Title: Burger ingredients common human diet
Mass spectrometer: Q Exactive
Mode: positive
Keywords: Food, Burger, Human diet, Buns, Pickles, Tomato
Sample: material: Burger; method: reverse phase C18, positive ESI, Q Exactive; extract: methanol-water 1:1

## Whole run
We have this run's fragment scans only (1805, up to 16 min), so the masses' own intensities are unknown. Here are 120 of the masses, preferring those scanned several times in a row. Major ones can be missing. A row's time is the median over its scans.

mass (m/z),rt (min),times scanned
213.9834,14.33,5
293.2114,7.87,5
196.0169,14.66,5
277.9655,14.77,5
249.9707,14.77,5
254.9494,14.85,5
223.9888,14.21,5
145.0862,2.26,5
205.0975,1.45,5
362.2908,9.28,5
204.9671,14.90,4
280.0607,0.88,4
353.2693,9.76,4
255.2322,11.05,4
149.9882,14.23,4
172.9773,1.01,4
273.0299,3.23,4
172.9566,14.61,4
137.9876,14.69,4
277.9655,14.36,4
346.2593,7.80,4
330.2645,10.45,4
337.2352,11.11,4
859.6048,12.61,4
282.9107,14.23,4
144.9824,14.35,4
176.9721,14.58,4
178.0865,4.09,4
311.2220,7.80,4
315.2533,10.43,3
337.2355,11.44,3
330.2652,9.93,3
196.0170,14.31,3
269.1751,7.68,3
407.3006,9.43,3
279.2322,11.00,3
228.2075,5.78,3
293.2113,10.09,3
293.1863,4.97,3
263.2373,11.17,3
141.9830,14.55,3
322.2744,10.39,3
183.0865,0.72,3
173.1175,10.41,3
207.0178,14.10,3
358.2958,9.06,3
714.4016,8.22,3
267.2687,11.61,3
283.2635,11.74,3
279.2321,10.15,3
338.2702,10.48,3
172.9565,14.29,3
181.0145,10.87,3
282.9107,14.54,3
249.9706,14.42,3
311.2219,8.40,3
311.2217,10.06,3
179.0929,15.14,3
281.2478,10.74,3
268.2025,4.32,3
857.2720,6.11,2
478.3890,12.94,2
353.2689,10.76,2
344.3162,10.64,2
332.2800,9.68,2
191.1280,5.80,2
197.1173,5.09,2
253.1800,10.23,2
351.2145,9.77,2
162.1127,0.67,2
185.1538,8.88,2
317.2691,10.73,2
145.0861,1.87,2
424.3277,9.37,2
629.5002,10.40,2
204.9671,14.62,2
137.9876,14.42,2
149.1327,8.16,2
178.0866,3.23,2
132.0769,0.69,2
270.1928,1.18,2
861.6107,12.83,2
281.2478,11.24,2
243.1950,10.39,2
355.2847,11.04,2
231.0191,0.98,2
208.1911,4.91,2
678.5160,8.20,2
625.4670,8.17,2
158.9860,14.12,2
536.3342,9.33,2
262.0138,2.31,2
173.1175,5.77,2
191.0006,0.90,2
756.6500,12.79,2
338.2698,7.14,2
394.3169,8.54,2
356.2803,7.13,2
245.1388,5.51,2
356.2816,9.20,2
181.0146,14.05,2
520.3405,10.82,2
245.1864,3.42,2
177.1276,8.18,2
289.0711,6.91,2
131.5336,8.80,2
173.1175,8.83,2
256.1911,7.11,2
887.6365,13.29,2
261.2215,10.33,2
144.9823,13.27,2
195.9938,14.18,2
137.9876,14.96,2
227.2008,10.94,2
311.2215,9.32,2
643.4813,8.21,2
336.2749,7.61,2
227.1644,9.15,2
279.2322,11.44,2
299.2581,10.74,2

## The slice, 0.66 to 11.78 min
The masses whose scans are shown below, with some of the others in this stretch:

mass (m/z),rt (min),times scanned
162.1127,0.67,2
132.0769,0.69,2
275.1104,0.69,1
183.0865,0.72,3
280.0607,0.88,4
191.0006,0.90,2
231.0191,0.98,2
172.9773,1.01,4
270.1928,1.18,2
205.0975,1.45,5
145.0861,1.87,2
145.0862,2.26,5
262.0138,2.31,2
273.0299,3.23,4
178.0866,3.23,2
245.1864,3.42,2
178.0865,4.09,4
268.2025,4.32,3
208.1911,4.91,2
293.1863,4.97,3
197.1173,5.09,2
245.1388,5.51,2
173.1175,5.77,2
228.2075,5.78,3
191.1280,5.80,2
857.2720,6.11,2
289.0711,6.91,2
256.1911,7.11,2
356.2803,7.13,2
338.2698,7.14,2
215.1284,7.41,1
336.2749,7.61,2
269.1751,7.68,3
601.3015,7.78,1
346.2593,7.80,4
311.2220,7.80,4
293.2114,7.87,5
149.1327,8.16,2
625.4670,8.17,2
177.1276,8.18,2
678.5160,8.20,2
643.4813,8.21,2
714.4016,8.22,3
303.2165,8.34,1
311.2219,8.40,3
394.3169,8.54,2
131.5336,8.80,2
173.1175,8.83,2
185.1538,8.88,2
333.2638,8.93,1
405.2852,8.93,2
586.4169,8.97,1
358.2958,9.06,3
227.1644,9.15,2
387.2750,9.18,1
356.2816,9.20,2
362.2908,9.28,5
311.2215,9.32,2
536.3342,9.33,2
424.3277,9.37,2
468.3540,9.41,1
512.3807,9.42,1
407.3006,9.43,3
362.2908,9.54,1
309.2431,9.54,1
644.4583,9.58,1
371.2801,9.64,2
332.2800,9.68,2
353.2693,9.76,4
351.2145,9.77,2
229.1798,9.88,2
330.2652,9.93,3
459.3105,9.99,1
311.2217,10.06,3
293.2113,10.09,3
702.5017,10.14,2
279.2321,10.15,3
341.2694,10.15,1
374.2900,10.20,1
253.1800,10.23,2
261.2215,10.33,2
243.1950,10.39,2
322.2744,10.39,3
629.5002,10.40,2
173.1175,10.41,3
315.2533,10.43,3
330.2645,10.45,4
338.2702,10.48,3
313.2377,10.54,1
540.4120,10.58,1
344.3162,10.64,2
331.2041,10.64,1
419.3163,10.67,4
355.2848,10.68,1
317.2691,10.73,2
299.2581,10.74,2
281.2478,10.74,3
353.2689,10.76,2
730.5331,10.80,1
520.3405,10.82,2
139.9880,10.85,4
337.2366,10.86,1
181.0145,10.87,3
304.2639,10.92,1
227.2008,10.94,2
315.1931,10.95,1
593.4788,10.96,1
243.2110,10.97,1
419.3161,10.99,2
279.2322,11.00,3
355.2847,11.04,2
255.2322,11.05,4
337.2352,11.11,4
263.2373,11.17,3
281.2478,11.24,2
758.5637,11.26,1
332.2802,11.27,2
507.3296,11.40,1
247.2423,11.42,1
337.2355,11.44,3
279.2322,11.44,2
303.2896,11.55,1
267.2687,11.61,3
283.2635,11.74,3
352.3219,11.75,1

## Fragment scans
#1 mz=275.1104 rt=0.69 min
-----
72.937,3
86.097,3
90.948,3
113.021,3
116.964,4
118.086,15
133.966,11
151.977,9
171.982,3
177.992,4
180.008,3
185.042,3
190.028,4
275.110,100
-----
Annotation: Fragments with one fitting formula: 118.086 C5H12NO2+, 86.097 C5H12N+. Commonly read as 86.097 (leucine or isoleucine immonium), though other structures fit. No formula scored well. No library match.

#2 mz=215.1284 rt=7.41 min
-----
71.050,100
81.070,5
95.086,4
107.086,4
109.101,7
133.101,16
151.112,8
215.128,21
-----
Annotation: C11H19O4+; most likely C11H18O4 as [M+H]+. No structure assigned. (p = 0.77).
Assigned peaks: 71.050 C4H7O+; 81.070 C6H9+; 95.086 C7H11+; 107.086 C8H11+; 109.101 C8H13+; 133.101 C10H13+; 151.112 C10H15O+ (loss of CH2O2 + H2O); 215.128 C11H19O4+ precursor

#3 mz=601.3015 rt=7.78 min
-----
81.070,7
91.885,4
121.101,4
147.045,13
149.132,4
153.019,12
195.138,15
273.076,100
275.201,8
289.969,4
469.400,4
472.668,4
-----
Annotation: Tentative formulas, best first: C33H45O10+ 0.69. If right, neutral C33H44O10, [M+H]+. Assuming C33H45O10+: assigned ions: 275.201 C18H27O2+, 273.076 C15H13O5+, 195.138 C12H19O2+, 153.019 C7H5O4+, 149.132 C11H17+, 147.045 C9H7O2+, 121.101 C9H13+, 81.070 C6H9+. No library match.

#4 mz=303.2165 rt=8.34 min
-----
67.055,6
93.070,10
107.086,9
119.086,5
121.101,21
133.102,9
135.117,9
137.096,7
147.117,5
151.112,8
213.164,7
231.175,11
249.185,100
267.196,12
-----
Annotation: C16H31O5+; most likely C16H30O5 as [M+H]+. No structure assigned. (p = 0.97).
Assigned peaks: 67.055 C5H7+; 93.070 C7H9+; 107.086 C8H11+; 119.086 C9H11+; 121.101 C9H13+; 133.102 C10H13+; 135.117 C10H15+; 137.096 C9H13O+; 147.117 C11H15+; 151.112 C10H15O+; 213.164 C16H21+; 231.175 C16H23O+; 249.185 C16H25O2+ (loss of 3 H2O); 267.196 C16H27O3+ (loss of 2 H2O)

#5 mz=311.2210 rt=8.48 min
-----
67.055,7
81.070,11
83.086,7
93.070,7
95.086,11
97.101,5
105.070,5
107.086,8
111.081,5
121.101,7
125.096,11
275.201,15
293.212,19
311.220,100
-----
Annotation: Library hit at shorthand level: FA 18:2;O3 | C18H32O5 | [M+H-H2O]+.
Assigned peaks: 67.055 C5H7+; 81.070 C6H9+; 83.086 C6H11+; 93.070 C7H9+; 95.086 C7H11+; 97.101 C7H13+; 105.070 C8H9+; 107.086 C8H11+; 111.081 C7H11O+; 121.101 C9H13+; 125.096 C8H13O+; 275.201 C18H27O2+ (loss of 2 H2O); 293.212 C18H29O3+ (loss of H2O); 311.220 C18H31O4+ precursor

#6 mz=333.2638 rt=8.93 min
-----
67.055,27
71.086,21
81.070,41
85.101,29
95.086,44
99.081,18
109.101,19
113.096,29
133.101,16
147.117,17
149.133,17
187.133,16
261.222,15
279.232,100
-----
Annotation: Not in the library, but it fragments like FA 18:1;O2 offset by +18.0106 = +H2O. Ion formula C18H37O5+. Suggests water added: a hydrated form, or a less dehydrated ion of the same compound.
Assigned peaks: 67.055 C5H7+; 71.086 C5H11+; 81.070 C6H9+; 85.101 C6H13+; 95.086 C7H11+; 99.081 C6H11O+; 109.101 C8H13+; 113.096 C7H13O+; 133.101 C10H13+; 147.117 C11H15+; 149.133 C11H17+; 187.133 C10H19O3+; 261.222 C18H29O+; 279.232 C18H31O2+ (loss of 3 H2O)

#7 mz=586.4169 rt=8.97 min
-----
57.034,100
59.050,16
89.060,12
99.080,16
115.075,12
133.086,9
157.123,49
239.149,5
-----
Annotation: C28H60NO11+; most likely C28H56O11 as [M+NH4]+. No structure assigned. (p = 0.98).
Ranked candidates for C28H56O11 [M+NH4]+: C=CCOCC(C)OCC(C)OCC(C)OCC(C)OCC(C)OCCOCCOCCOCCOCCO (in silico): 0.16; something else: 0.84
Assigned peaks: 57.034 C3H5O+; 59.050 C3H7O+; 89.060 C4H9O2+; 99.080 C6H11O+; 115.075 C6H11O2+; 133.086 C6H13O3+; 157.123 C9H17O2+; 239.149 C10H23O6+

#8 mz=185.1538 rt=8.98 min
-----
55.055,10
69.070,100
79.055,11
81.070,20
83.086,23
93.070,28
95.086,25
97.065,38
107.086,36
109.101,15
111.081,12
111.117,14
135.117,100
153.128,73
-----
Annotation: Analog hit: 10-Hydroxydecanoic acid | O=C(O)CCCCCCCCCO | [M+H-H2O]+ | delta +14.0157 | +CH2. That gives C11H21O2+. Reads as one more CH2 (methylated form or homolog).
Assigned peaks: 55.055 C4H7+; 69.070 C5H9+; 79.055 C6H7+; 81.070 C6H9+; 83.086 C6H11+; 93.070 C7H9+; 95.086 C7H11+ (loss of C4H10O2); 97.065 C6H9O+ (loss of C5H12O); 107.086 C8H11+; 109.101 C8H13+ (loss of C3H8O2); 111.081 C7H11O+ (loss of C4H10O); 111.117 C8H15+ (loss of C3H6O2); 135.117 C10H15+; 153.128 C10H17O+ (loss of CH4O)

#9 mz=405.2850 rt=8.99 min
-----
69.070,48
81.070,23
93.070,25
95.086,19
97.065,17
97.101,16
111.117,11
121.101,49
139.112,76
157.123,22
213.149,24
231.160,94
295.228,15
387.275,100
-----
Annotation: C21H41O7+; most likely C21H40O7 as [M+H]+. No structure assigned. (p = 0.94).
Assigned peaks: 69.070 C5H9+; 81.070 C6H9+; 93.070 C7H9+; 95.086 C7H11+; 97.065 C6H9O+; 97.101 C7H13+; 111.117 C8H15+; 121.101 C9H13+; 139.112 C9H15O+; 157.123 C9H17O2+; 213.149 C12H21O3+; 231.160 C12H23O4+; 295.228 C18H31O3+; 387.275 C21H39O6+ (loss of H2O)

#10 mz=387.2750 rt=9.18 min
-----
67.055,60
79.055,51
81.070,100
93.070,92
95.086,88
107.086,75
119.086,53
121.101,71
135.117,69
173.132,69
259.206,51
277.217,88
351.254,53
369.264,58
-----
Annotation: C21H39O6+; most likely C21H38O6 as [M+H]+. No structure assigned. (p = 0.88).
Assigned peaks: 67.055 C5H7+; 79.055 C6H7+; 81.070 C6H9+; 93.070 C7H9+; 95.086 C7H11+; 107.086 C8H11+; 119.086 C9H11+; 121.101 C9H13+; 135.117 C10H15+; 173.132 C13H17+; 259.206 C18H27O+; 277.217 C18H29O2+; 351.254 C21H35O4+ (loss of 2 H2O); 369.264 C21H37O5+ (loss of H2O)

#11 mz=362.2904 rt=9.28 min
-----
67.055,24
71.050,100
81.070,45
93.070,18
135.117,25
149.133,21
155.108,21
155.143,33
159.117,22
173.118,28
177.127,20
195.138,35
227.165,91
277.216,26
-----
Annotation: C19H40NO5+; most likely C19H36O5 as [M+NH4]+. No structure assigned. (p = 0.96). Likely class: Fatty Acyls.
Assigned peaks: 67.055 C5H7+; 71.050 C4H7O+; 81.070 C6H9+; 93.070 C7H9+; 135.117 C10H15+; 149.133 C11H17+; 155.108 C9H15O2+; 155.143 C10H19O+; 159.117 C12H15+; 173.118 C9H17O3+; 177.127 C12H17O+; 195.138 C12H19O2+; 277.216 C18H29O2+

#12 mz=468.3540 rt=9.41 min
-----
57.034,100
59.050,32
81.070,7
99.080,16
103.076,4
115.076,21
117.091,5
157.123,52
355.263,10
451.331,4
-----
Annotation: C23H50NO8+; most likely C23H46O8 as [M+NH4]+. No structure assigned. (p = 0.82). Likely class: Organooxygen compounds.
Assigned peaks: 57.034 C3H5O+; 59.050 C3H7O+; 81.070 C6H9+; 99.080 C6H11O+; 103.076 C5H11O2+; 115.076 C6H11O2+; 117.091 C6H13O2+; 157.123 C9H17O2+

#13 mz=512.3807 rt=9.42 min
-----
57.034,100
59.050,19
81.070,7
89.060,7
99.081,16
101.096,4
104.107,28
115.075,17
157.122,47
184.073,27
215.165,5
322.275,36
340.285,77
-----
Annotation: Best ion formula, uncertain: C25H54NO9+. A better scan would help confirm this. (p = 0.85).
Assigned peaks: 57.034 C3H5O+; 59.050 C3H7O+; 81.070 C6H9+; 89.060 C4H9O2+; 99.081 C6H11O+; 101.096 C6H13O+; 115.075 C6H11O2+; 157.122 C9H17O2+; 215.165 C12H23O3+

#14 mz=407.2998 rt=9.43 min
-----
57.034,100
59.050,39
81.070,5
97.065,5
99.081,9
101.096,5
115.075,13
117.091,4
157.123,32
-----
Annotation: Tentatively C=CCOCC(C)OCC(C)OCC(C)OCC(C)OCC(C)OCC(C)O (C21H42O7, [M+H]+). (p = 0.54).
Ranked candidates for C21H42O7 [M+H]+: C=CCOCC(C)OCC(C)OCC(C)OCC(C)OCC(C)OCC(C)O: 0.54; something else: 0.46
Assigned peaks: 57.034 C3H5O+; 59.050 C3H7O+; 81.070 C6H9+; 97.065 C6H9O+; 99.081 C6H11O+; 101.096 C6H13O+; 115.075 C6H11O2+; 117.091 C6H13O2+; 157.123 C9H17O2+

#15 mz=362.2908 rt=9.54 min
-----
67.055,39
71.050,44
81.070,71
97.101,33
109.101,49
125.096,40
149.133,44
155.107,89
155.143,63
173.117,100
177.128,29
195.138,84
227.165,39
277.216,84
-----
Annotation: Tentatively the lipid FA 19:1;O3 (C19H36O5, [M+NH4]+). (p = 0.62).
Assigned peaks: 67.055 C5H7+; 71.050 C4H7O+; 81.070 C6H9+; 97.101 C7H13+; 109.101 C8H13+; 125.096 C8H13O+; 149.133 C11H17+; 155.107 C9H15O2+; 155.143 C10H19O+; 173.117 C9H17O3+; 177.128 C12H17O+; 195.138 C12H19O2+; 277.216 C18H29O2+

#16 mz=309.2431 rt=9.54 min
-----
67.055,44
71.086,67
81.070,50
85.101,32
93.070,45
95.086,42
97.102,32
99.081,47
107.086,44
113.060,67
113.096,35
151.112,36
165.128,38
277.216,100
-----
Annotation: Appears at about the same time as scan 15, and together they fit one molecule, C19H36O5, as [M+NH4]+ there and [M+H-2H2O]+ here. That would make the ion C19H33O3+.
Assigned peaks: 67.055 C5H7+; 71.086 C5H11+; 81.070 C6H9+; 85.101 C6H13+; 93.070 C7H9+; 95.086 C7H11+; 97.102 C7H13+; 99.081 C6H11O+; 107.086 C8H11+; 113.060 C6H9O2+; 113.096 C7H13O+; 151.112 C10H15O+; 165.128 C11H17O+; 277.216 C18H29O2+ (loss of CH4O)

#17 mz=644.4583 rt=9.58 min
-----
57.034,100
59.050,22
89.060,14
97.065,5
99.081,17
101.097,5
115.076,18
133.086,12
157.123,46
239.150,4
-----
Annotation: C31H66NO12+; most likely C31H62O12 as [M+NH4]+. No structure assigned. (p = 0.91).
Ranked candidates for C31H62O12 [M+NH4]+: C=CCOCC(C)OCC(C)OCC(C)OCC(C)OCC(C)OCC(C)OCCOCCOCCOCCOCCO (in silico): 0.10; something else: 0.90
Assigned peaks: 57.034 C3H5O+; 59.050 C3H7O+; 89.060 C4H9O2+; 97.065 C6H9O+; 99.081 C6H11O+; 101.097 C6H13O+; 115.076 C6H11O2+; 133.086 C6H13O3+; 157.123 C9H17O2+; 239.150 C10H23O6+

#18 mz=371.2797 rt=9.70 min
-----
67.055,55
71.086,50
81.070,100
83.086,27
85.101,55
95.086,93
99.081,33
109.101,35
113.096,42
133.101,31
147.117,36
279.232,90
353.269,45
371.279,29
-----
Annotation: Ion formula C21H39O5+; adduct and structure open. (p = 0.99).
Assigned peaks: 67.055 C5H7+; 71.086 C5H11+; 81.070 C6H9+; 83.086 C6H11+; 85.101 C6H13+; 95.086 C7H11+; 99.081 C6H11O+; 109.101 C8H13+; 113.096 C7H13O+; 133.101 C10H13+; 147.117 C11H15+; 279.232 C18H31O2+ (loss of C3H8O3); 353.269 C21H37O4+ (loss of H2O); 371.279 C21H39O5+ precursor

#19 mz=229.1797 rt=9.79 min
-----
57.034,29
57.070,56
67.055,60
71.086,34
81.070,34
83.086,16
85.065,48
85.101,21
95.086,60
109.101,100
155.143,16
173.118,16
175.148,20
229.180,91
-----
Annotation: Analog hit: MG 14:0 | [M+H-H2O]+ | delta -56.0626 | -C4H8. That gives C13H25O3+. The link is tentative.
Assigned peaks: 57.034 C3H5O+; 57.070 C4H9+; 67.055 C5H7+; 71.086 C5H11+; 81.070 C6H9+; 83.086 C6H11+; 85.065 C5H9O+; 85.101 C6H13+; 95.086 C7H11+; 109.101 C8H13+; 155.143 C10H19O+ (loss of C3H6O2); 229.180 C13H25O3+ precursor

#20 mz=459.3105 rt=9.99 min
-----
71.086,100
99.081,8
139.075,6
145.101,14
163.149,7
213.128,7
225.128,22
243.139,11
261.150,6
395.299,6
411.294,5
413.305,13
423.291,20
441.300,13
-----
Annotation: Ion formula C28H43O5+; adduct and structure open. (p = 0.99).
Assigned peaks: 71.086 C5H11+; 99.081 C6H11O+; 139.075 C8H11O2+; 145.101 C11H13+; 163.149 C12H19+; 213.128 C15H17O+; 225.128 C16H17O+; 243.139 C16H19O2+; 413.305 C27H41O3+ (loss of CH2O2); 423.291 C28H39O3+ (loss of 2 H2O); 441.300 C28H41O4+ (loss of H2O)

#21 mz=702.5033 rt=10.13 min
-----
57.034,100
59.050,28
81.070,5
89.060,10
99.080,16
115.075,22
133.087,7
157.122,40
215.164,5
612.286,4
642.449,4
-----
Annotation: C34H72NO13+; most likely C34H68O13 as [M+NH4]+. No structure assigned. (p = 0.94).
Assigned peaks: 57.034 C3H5O+; 59.050 C3H7O+; 81.070 C6H9+; 89.060 C4H9O2+; 99.080 C6H11O+; 115.075 C6H11O2+; 133.087 C6H13O3+; 157.122 C9H17O2+; 215.164 C12H23O3+

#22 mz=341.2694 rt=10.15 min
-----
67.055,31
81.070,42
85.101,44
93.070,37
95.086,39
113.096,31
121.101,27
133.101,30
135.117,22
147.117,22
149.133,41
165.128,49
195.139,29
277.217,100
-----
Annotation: C20H37O4+; most likely C20H36O4 as [M+H]+. No structure assigned. (p = 0.79).
Assigned peaks: 67.055 C5H7+; 81.070 C6H9+; 85.101 C6H13+; 93.070 C7H9+; 95.086 C7H11+; 113.096 C7H13O+; 121.101 C9H13+; 133.101 C10H13+; 135.117 C10H15+; 147.117 C11H15+; 149.133 C11H17+; 165.128 C11H17O+; 195.139 C12H19O2+; 277.217 C18H29O2+

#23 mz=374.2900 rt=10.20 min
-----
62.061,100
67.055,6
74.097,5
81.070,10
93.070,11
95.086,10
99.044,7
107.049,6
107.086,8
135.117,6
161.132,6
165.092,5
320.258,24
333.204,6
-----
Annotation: C20H40NO5+; most likely C20H39NO5 as [M+H]+. No structure assigned. (p = 0.80).
Assigned peaks: 62.061 C2H8NO+; 67.055 C5H7+; 74.097 C4H12N+; 81.070 C6H9+; 93.070 C7H9+; 95.086 C7H11+; 99.044 C5H7O2+; 107.049 C7H7O+; 107.086 C8H11+; 135.117 C10H15+; 161.132 C12H17+; 165.092 C10H13O2+; 320.258 C20H34NO2+ (loss of 3 H2O)

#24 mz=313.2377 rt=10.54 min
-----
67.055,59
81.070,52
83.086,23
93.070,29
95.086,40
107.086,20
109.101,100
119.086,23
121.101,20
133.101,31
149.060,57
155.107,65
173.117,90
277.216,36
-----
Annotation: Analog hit: FA 18:1;O2 | [M+H-H2O]+ | delta +15.9949 | +O. That gives C18H33O4+. Treat the relationship as a lead only.
Assigned peaks: 67.055 C5H7+; 81.070 C6H9+; 83.086 C6H11+; 93.070 C7H9+; 95.086 C7H11+; 107.086 C8H11+; 109.101 C8H13+; 119.086 C9H11+; 121.101 C9H13+; 133.101 C10H13+; 155.107 C9H15O2+; 277.216 C18H29O2+ (loss of 2 H2O)

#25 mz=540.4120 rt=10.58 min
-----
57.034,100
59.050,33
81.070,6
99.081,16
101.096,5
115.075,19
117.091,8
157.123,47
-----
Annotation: C27H58NO9+; most likely C27H54O9 as [M+NH4]+. No structure assigned. (p = 0.90).
Ranked candidates for C27H54O9 [M+NH4]+: C=CCOCC(C)OCC(C)OCC(C)OCC(C)OCC(C)OCC(C)OCC(C)OCC(C)O (in silico): 0.19; C=CCOC(C)COC(C)COC(C)COC(C)COC(C)COC(C)COC(C)COC(C)CO (in silico): 0.03; something else: 0.78
Assigned peaks: 57.034 C3H5O+; 59.050 C3H7O+; 81.070 C6H9+; 99.081 C6H11O+; 101.096 C6H13O+; 115.075 C6H11O2+; 117.091 C6H13O2+; 157.123 C9H17O2+

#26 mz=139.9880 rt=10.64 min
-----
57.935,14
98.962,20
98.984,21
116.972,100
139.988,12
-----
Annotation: Likely inorganic or metal-containing ion. (p = 0.80)

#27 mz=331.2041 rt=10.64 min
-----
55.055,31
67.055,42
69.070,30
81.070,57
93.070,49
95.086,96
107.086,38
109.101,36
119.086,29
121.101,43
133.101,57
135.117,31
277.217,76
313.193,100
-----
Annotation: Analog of FA 18:2;O; mass difference +33.9610, +Cl -H. That gives C18H31ClO3 ([M+H]+). The formula is firmer than the structure.
Assigned peaks: 55.055 C4H7+; 67.055 C5H7+; 69.070 C5H9+; 81.070 C6H9+; 93.070 C7H9+; 95.086 C7H11+; 107.086 C8H11+; 109.101 C8H13+; 119.086 C9H11+; 121.101 C9H13+; 133.101 C10H13+; 135.117 C10H15+; 313.193 C18H30ClO2+ (loss of H2O)

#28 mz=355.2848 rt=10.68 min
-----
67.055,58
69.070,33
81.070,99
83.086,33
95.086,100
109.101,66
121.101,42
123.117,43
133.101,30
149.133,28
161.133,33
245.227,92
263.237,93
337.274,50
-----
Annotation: C21H39O4+; most likely C21H38O4 as [M+H]+. No structure assigned. (p = 0.97).
Assigned peaks: 67.055 C5H7+; 69.070 C5H9+; 81.070 C6H9+; 83.086 C6H11+; 95.086 C7H11+; 109.101 C8H13+; 121.101 C9H13+; 123.117 C9H15+; 133.101 C10H13+; 149.133 C11H17+; 161.133 C12H17+; 245.227 C18H29+; 263.237 C18H31O+ (loss of C3H8O3); 337.274 C21H37O3+ (loss of H2O)

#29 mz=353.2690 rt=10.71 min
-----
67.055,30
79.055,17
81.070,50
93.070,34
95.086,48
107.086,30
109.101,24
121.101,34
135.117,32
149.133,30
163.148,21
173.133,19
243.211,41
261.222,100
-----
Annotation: Tentatively the lipid MG 18:3 (C21H36O4, [M+H]+). (p = 0.57).
Assigned peaks: 67.055 C5H7+; 79.055 C6H7+; 81.070 C6H9+; 93.070 C7H9+; 95.086 C7H11+; 107.086 C8H11+; 109.101 C8H13+; 121.101 C9H13+; 135.117 C10H15+; 149.133 C11H17+; 163.148 C12H19+; 173.133 C13H17+; 243.211 C18H27+; 261.222 C18H29O+ (loss of C3H8O3)

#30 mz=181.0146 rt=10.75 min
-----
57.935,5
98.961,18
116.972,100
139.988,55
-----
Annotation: Likely inorganic or metal-containing ion. (p = 0.80)

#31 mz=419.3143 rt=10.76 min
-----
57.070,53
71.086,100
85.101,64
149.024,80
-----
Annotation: Fragments with one fitting formula: 85.101 C6H13+, 71.086 C5H11+, 57.070 C4H9+. Tentative formulas, best first: C24H44NaO4+ 0.09. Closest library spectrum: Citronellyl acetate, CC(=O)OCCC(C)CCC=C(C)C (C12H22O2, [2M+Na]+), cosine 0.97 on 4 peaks; too weak to name it.

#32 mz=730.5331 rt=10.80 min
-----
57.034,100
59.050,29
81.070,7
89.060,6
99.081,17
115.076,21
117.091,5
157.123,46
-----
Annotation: C36H76NO13+; most likely C36H72O13 as [M+NH4]+. No structure assigned. (p = 0.91).
Ranked candidates for C36H72O13 [M+NH4]+: CC(O)COC(C)COC(C)COC(C)COC(C)COC(C)COC(C)COC(C)COC(C)COC(C)COC(C)COCC1CO1 (in silico): 0.05; CC(CO)OCC(C)OCC(C)OCC(C)OCC(C)OCC(C)OCC(C)OCC(C)OCC(C)OCC(C)OCC(C)OCC1CO1 (in silico): 0.04; C=CCOCC(C)OCC(C)OCC(C)OCC(C)OCC(C)OCC(C)OCC(C)OCC(C)OCC(C)OCCOCCOCCO (in silico): 0.03; something else: 0.88
Assigned peaks: 57.034 C3H5O+; 59.050 C3H7O+; 81.070 C6H9+; 89.060 C4H9O2+; 99.081 C6H11O+; 115.076 C6H11O2+; 117.091 C6H13O2+; 157.123 C9H17O2+

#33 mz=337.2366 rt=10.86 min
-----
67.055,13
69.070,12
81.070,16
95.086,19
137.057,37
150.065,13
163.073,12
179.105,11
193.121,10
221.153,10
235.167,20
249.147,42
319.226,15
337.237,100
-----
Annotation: Ion formula C20H33O4+; adduct and structure open. A better scan would help confirm this.

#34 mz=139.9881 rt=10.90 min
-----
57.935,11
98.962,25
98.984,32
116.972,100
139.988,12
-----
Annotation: Likely inorganic or metal-containing ion. (p = 0.80)

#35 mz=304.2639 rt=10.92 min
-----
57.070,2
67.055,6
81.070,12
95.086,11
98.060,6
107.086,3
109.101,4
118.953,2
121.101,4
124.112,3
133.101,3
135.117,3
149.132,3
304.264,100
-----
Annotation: Best ion formula, uncertain: C20H34NO+. (p = 0.78).
Assigned peaks: 57.070 C4H9+; 67.055 C5H7+; 81.070 C6H9+; 95.086 C7H11+; 98.060 C5H8NO+; 107.086 C8H11+; 109.101 C8H13+; 121.101 C9H13+; 124.112 C8H14N+; 133.101 C10H13+; 135.117 C10H15+; 149.132 C11H17+; 304.264 C20H34NO+ precursor

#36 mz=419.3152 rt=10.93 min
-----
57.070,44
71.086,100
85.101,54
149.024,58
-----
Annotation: Tentative formulas, best first: C26H43O4+ 0.75. Assuming C26H43O4+: peaks explained: 149.024 C8H5O3+, 85.101 C6H13+, 71.086 C5H11+, 57.070 C4H9+. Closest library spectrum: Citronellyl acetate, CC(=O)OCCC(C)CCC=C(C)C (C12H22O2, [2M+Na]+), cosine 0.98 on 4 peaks; too weak to name it.

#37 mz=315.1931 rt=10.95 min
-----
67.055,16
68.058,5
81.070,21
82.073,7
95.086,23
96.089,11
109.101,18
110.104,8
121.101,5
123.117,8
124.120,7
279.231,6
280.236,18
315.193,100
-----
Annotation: Ion formula C18H28NaO3+; adduct and structure open. Another ion of the same compound would help confirm this. (p = 0.93).
Assigned peaks: 67.055 C5H7+; 81.070 C6H9+; 95.086 C7H11+; 109.101 C8H13+; 121.101 C9H13+; 123.117 C9H15+; 315.193 C18H28NaO3+ precursor

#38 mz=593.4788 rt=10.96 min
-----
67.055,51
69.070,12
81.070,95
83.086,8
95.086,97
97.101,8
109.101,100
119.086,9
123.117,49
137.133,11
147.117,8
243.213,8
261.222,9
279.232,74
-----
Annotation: Ion formula C36H65O6+; adduct and structure open. (p = 0.99).
Assigned peaks: 67.055 C5H7+; 69.070 C5H9+; 81.070 C6H9+; 83.086 C6H11+; 95.086 C7H11+; 97.101 C7H13+; 109.101 C8H13+; 119.086 C9H11+; 123.117 C9H15+; 137.133 C10H17+; 147.117 C11H15+; 261.222 C18H29O+; 279.232 C18H31O2+

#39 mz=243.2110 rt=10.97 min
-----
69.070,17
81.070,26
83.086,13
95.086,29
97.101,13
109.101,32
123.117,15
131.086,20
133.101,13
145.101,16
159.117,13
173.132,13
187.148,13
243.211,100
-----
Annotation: Best ion formula, uncertain: C18H27+. (p = 0.88).
Assigned peaks: 69.070 C5H9+; 81.070 C6H9+; 83.086 C6H11+; 95.086 C7H11+; 97.101 C7H13+; 109.101 C8H13+; 123.117 C9H15+; 131.086 C10H11+; 133.101 C10H13+; 145.101 C11H13+ (loss of C7H14); 159.117 C12H15+ (loss of C6H12); 173.132 C13H17+ (loss of C5H10); 187.148 C14H19+ (loss of C4H8); 243.211 C18H27+ precursor

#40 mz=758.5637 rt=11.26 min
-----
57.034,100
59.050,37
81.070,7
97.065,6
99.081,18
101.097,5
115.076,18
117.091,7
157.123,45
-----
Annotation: Ion formula C38H80NO13+; adduct and structure open. (p = 0.91).
Ranked candidates for C38H76O13 [M+NH4]+: C=CCOC(C)COC(C)COC(C)COC(C)COC(C)COC(C)COC(C)COC(C)COC(C)COC(C)COC(C)COCCO (in silico): 0.14; C=COCC(C)OCC(C)OCC(C)OCC(C)OCC(C)OCC(C)OCC(C)OCC(C)OCC(C)OCC(C)OCC(C)OCC(C)O (in silico): 0.06; CCC(C)C(=O)OC(C)COC(C)COC(C)COC(C)COC(C)COC(C)COC(C)COC(C)COC(C)COC(C)COC(C)CO: 0.04; something else: 0.76
Assigned peaks: 57.034 C3H5O+; 59.050 C3H7O+; 81.070 C6H9+; 97.065 C6H9O+; 99.081 C6H11O+; 101.097 C6H13O+; 115.076 C6H11O2+; 117.091 C6H13O2+; 157.123 C9H17O2+

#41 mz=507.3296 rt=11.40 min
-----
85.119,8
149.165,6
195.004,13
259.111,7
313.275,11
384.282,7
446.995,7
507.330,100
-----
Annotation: Best ion formula, uncertain: C27H48NaO7+. Another ion of the same compound would help confirm this.

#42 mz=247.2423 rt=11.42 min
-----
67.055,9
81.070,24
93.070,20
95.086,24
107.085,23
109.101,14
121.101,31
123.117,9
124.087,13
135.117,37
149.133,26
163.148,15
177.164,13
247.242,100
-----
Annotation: Ion formula C18H31+; adduct and structure open. (p = 1.00).
Assigned peaks: 67.055 C5H7+; 81.070 C6H9+; 93.070 C7H9+; 95.086 C7H11+; 107.085 C8H11+; 109.101 C8H13+; 121.101 C9H13+; 123.117 C9H15+; 135.117 C10H15+; 149.133 C11H17+ (loss of C7H14); 163.148 C12H19+ (loss of C6H12); 177.164 C13H21+ (loss of C5H10); 247.242 C18H31+ precursor

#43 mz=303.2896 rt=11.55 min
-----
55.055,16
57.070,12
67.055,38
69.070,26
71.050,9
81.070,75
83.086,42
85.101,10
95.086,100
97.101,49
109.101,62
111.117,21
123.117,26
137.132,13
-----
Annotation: C18H39O3+; most likely C18H38O3 as [M+H]+. No structure assigned. (p = 0.98).
Ranked candidates for C18H38O3 [M+H]+: octadecane-1,4,18-triol, OCCCCCCCCCCCCCCC(O)CCCO: 0.08; octadecane-1,9,18-triol, OCCCCCCCCCC(O)CCCCCCCCO: 0.03; something else: 0.89
Assigned peaks: 55.055 C4H7+; 57.070 C4H9+; 67.055 C5H7+; 69.070 C5H9+; 71.050 C4H7O+; 81.070 C6H9+; 83.086 C6H11+; 85.101 C6H13+; 95.086 C7H11+; 97.101 C7H13+; 109.101 C8H13+; 111.117 C8H15+; 123.117 C9H15+; 137.132 C10H17+

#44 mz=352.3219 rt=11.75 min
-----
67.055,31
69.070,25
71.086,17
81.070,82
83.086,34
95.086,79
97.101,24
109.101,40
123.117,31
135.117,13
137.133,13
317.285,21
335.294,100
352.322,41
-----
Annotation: C22H42NO2+; most likely C22H38O2 as [M+NH4]+. No structure assigned. (p = 0.90).
Assigned peaks: 67.055 C5H7+; 69.070 C5H9+; 71.086 C5H11+; 81.070 C6H9+; 83.086 C6H11+; 95.086 C7H11+; 97.101 C7H13+; 109.101 C8H13+; 123.117 C9H15+; 135.117 C10H15+; 137.133 C10H17+; 317.285 C22H37O+ (loss of H2O + NH3); 335.294 C22H39O2+ (loss of NH3); 352.322 C22H42NO2+ precursor

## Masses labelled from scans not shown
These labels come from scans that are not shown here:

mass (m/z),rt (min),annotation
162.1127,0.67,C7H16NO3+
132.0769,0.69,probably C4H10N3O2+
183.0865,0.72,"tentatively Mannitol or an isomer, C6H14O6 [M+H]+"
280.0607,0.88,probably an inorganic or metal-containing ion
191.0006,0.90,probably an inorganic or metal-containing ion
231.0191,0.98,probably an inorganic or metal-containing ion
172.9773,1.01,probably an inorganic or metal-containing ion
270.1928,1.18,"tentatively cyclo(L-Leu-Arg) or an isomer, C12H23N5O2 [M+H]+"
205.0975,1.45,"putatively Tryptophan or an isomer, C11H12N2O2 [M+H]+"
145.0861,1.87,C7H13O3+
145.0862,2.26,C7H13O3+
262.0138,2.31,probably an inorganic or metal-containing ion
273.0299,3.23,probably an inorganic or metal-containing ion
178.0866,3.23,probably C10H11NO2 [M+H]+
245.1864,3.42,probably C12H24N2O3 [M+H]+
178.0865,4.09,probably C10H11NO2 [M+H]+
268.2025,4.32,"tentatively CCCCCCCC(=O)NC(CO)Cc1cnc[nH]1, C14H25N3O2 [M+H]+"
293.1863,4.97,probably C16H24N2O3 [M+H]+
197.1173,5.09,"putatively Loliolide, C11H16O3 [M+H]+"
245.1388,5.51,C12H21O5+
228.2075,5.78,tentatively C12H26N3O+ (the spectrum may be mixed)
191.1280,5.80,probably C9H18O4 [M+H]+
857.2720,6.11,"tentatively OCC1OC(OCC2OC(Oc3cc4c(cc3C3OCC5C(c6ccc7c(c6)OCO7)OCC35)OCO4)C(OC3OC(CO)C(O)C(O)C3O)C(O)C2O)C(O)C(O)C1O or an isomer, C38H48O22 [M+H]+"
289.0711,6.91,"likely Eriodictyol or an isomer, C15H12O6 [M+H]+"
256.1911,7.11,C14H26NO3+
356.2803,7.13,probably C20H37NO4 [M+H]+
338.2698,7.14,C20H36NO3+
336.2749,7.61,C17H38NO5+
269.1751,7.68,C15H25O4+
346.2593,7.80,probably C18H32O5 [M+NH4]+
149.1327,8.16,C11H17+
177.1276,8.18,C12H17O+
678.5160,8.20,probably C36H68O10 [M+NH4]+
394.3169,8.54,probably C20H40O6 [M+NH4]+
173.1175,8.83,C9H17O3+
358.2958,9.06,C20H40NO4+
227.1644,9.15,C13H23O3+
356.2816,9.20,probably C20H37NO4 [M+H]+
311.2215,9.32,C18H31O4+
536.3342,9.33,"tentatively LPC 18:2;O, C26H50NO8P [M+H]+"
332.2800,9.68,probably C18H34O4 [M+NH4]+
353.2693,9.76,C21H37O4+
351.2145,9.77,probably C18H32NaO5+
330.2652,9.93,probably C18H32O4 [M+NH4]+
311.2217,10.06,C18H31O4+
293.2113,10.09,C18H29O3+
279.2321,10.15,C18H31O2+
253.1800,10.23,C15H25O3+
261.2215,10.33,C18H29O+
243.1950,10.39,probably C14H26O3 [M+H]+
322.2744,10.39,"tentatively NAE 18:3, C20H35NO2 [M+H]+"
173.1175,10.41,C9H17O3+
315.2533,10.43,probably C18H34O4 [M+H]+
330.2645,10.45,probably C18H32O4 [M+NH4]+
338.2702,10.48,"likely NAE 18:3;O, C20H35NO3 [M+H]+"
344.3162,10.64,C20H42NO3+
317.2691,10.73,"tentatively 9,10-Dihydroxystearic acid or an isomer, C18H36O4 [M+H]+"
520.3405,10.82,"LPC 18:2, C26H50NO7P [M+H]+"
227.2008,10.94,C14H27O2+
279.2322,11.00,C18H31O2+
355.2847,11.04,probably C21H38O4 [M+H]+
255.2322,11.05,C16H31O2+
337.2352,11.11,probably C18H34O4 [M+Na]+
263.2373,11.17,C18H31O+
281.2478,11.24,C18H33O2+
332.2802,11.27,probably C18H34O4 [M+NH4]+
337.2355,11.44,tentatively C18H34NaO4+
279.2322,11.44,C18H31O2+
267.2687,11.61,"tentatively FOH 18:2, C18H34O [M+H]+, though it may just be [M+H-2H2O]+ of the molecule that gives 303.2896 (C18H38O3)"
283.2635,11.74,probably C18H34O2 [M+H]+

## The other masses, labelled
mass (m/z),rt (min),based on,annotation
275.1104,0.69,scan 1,not assigned
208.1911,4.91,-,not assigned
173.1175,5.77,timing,probably [M+H-H2O]+ of the molecule that gives 191.1280 (C9H18O4)
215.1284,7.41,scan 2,probably C11H18O4 [M+H]+
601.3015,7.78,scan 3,not assigned
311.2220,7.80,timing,probably [M+H-H2O]+ of the molecule that gives 346.2593 (C18H32O5)
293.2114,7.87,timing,probably [M+H-2H2O]+ of the molecule that gives 346.2593 (C18H32O5)
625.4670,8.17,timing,probably [M+H-2H2O]+ of the molecule that gives 678.5160 (C36H68O10)
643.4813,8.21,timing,probably [M+H-H2O]+ of the molecule that gives 678.5160 (C36H68O10)
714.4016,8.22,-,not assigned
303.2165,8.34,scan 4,probably C16H30O5 [M+H]+
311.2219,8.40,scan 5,"putatively FA 18:2;O3, C18H32O5 [M+H-H2O]+"
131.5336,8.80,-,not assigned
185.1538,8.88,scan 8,C11H21O2+
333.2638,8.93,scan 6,C18H37O5+
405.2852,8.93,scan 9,probably C21H40O7 [M+H]+
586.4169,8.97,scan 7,probably C28H56O11 [M+NH4]+
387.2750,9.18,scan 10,probably C21H38O6 [M+H]+
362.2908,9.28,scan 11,probably C19H36O5 [M+NH4]+
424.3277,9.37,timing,"probably [M+NH4]+ of the molecule that gives 407.3006 (tentatively C=CCOCC(C)OCC(C)OCC(C)OCC(C)OCC(C)OCC(C)O), usually a lab contaminant"
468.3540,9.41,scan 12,"probably C23H46O8 [M+NH4]+, in a PEG-type series, so probably a contaminant"
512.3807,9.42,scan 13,"tentatively C25H54NO9+, in a PEG-type series, so probably a contaminant"
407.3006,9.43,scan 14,"tentatively C=CCOCC(C)OCC(C)OCC(C)OCC(C)OCC(C)OCC(C)O, C21H42O7 [M+H]+, usually a lab contaminant"
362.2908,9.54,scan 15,"tentatively FA 19:1;O3, C19H36O5 [M+NH4]+"
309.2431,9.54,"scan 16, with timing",probably [M+H-2H2O]+ of the molecule that gives 362.2908 (tentatively FA 19:1;O3)
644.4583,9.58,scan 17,"probably C31H62O12 [M+NH4]+, in a PEG-type series, so probably a contaminant"
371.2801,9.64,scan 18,C21H39O5+
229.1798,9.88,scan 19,C13H25O3+
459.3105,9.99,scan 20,C28H43O5+
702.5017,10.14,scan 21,"probably C34H68O13 [M+NH4]+, in a PEG-type series, so probably a contaminant"
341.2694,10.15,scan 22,probably C20H36O4 [M+H]+
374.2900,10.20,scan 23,probably C20H39NO5 [M+H]+
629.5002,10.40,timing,probably [2M+H]+ of the molecule that gives 315.2533 (C18H34O4)
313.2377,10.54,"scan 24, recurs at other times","C18H33O4+ (perhaps background, or a peak's tail)"
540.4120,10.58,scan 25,"probably C27H54O9 [M+NH4]+, in a PEG-type series, so probably a contaminant"
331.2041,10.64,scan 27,probably C18H31ClO3 [M+H]+
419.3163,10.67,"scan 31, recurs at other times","not assigned (perhaps background, or a peak's tail)"
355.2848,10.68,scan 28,probably C21H38O4 [M+H]+
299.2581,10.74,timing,"probably [M+H-H2O]+ of the molecule that gives 317.2691 (tentatively 9,10-Dihydroxystearic acid or an isomer)"
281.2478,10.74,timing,"probably [M+H-2H2O]+ of the molecule that gives 317.2691 (tentatively 9,10-Dihydroxystearic acid or an isomer)"
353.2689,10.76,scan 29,"tentatively MG 18:3, C21H36O4 [M+H]+"
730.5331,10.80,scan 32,probably C36H72O13 [M+NH4]+
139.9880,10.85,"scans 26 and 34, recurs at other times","probably an inorganic or metal-containing ion (perhaps background, or a peak's tail)"
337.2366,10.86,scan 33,probably C20H33O4+
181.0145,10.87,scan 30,probably an inorganic or metal-containing ion
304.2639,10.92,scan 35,tentatively C20H34NO+
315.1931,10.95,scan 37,probably C18H28NaO3+
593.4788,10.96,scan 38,C36H65O6+
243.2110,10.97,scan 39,tentatively C18H27+
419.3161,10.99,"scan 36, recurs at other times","not assigned (perhaps background, or a peak's tail)"
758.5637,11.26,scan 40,C38H80NO13+
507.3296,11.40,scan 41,tentatively C27H48NaO7+
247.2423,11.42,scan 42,C18H31+
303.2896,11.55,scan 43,probably C18H38O3 [M+H]+
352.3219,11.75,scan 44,probably C22H38O2 [M+NH4]+

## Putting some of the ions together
- At 5.80 min, 2 masses probably come from one molecule, C9H18O4: 191.1280 [M+H]+ and 173.1175 [M+H-H2O]+.
- At 7.80 min, 3 masses probably come from one molecule, C18H32O5: 346.2593 [M+NH4]+, 311.2220 [M+H-H2O]+ and 293.2114 [M+H-2H2O]+.
- At 8.20 min, 3 masses probably come from one molecule, C36H68O10: 678.5160 [M+NH4]+, 643.4813 [M+H-H2O]+ and 625.4670 [M+H-2H2O]+.
- At 9.43 min, 2 masses probably come from one molecule, tentatively C=CCOCC(C)OCC(C)OCC(C)OCC(C)OCC(C)OCC(C)O (C21H42O7), usually a lab contaminant: 407.3006 [M+H]+ and 424.3277 [M+NH4]+.
- At 9.54 min, 2 masses probably come from one molecule, tentatively FA 19:1;O3 (C19H36O5): 362.2908 [M+NH4]+ and 309.2431 [M+H-2H2O]+.
- At 10.43 min, 2 masses probably come from one molecule, C18H34O4: 315.2533 [M+H]+ and 629.5002 [2M+H]+.
- At 10.73 min, 3 masses probably come from one molecule, tentatively 9,10-Dihydroxystearic acid or an isomer (C18H36O4): 317.2691 [M+H]+, 299.2581 [M+H-H2O]+ and 281.2478 [M+H-2H2O]+.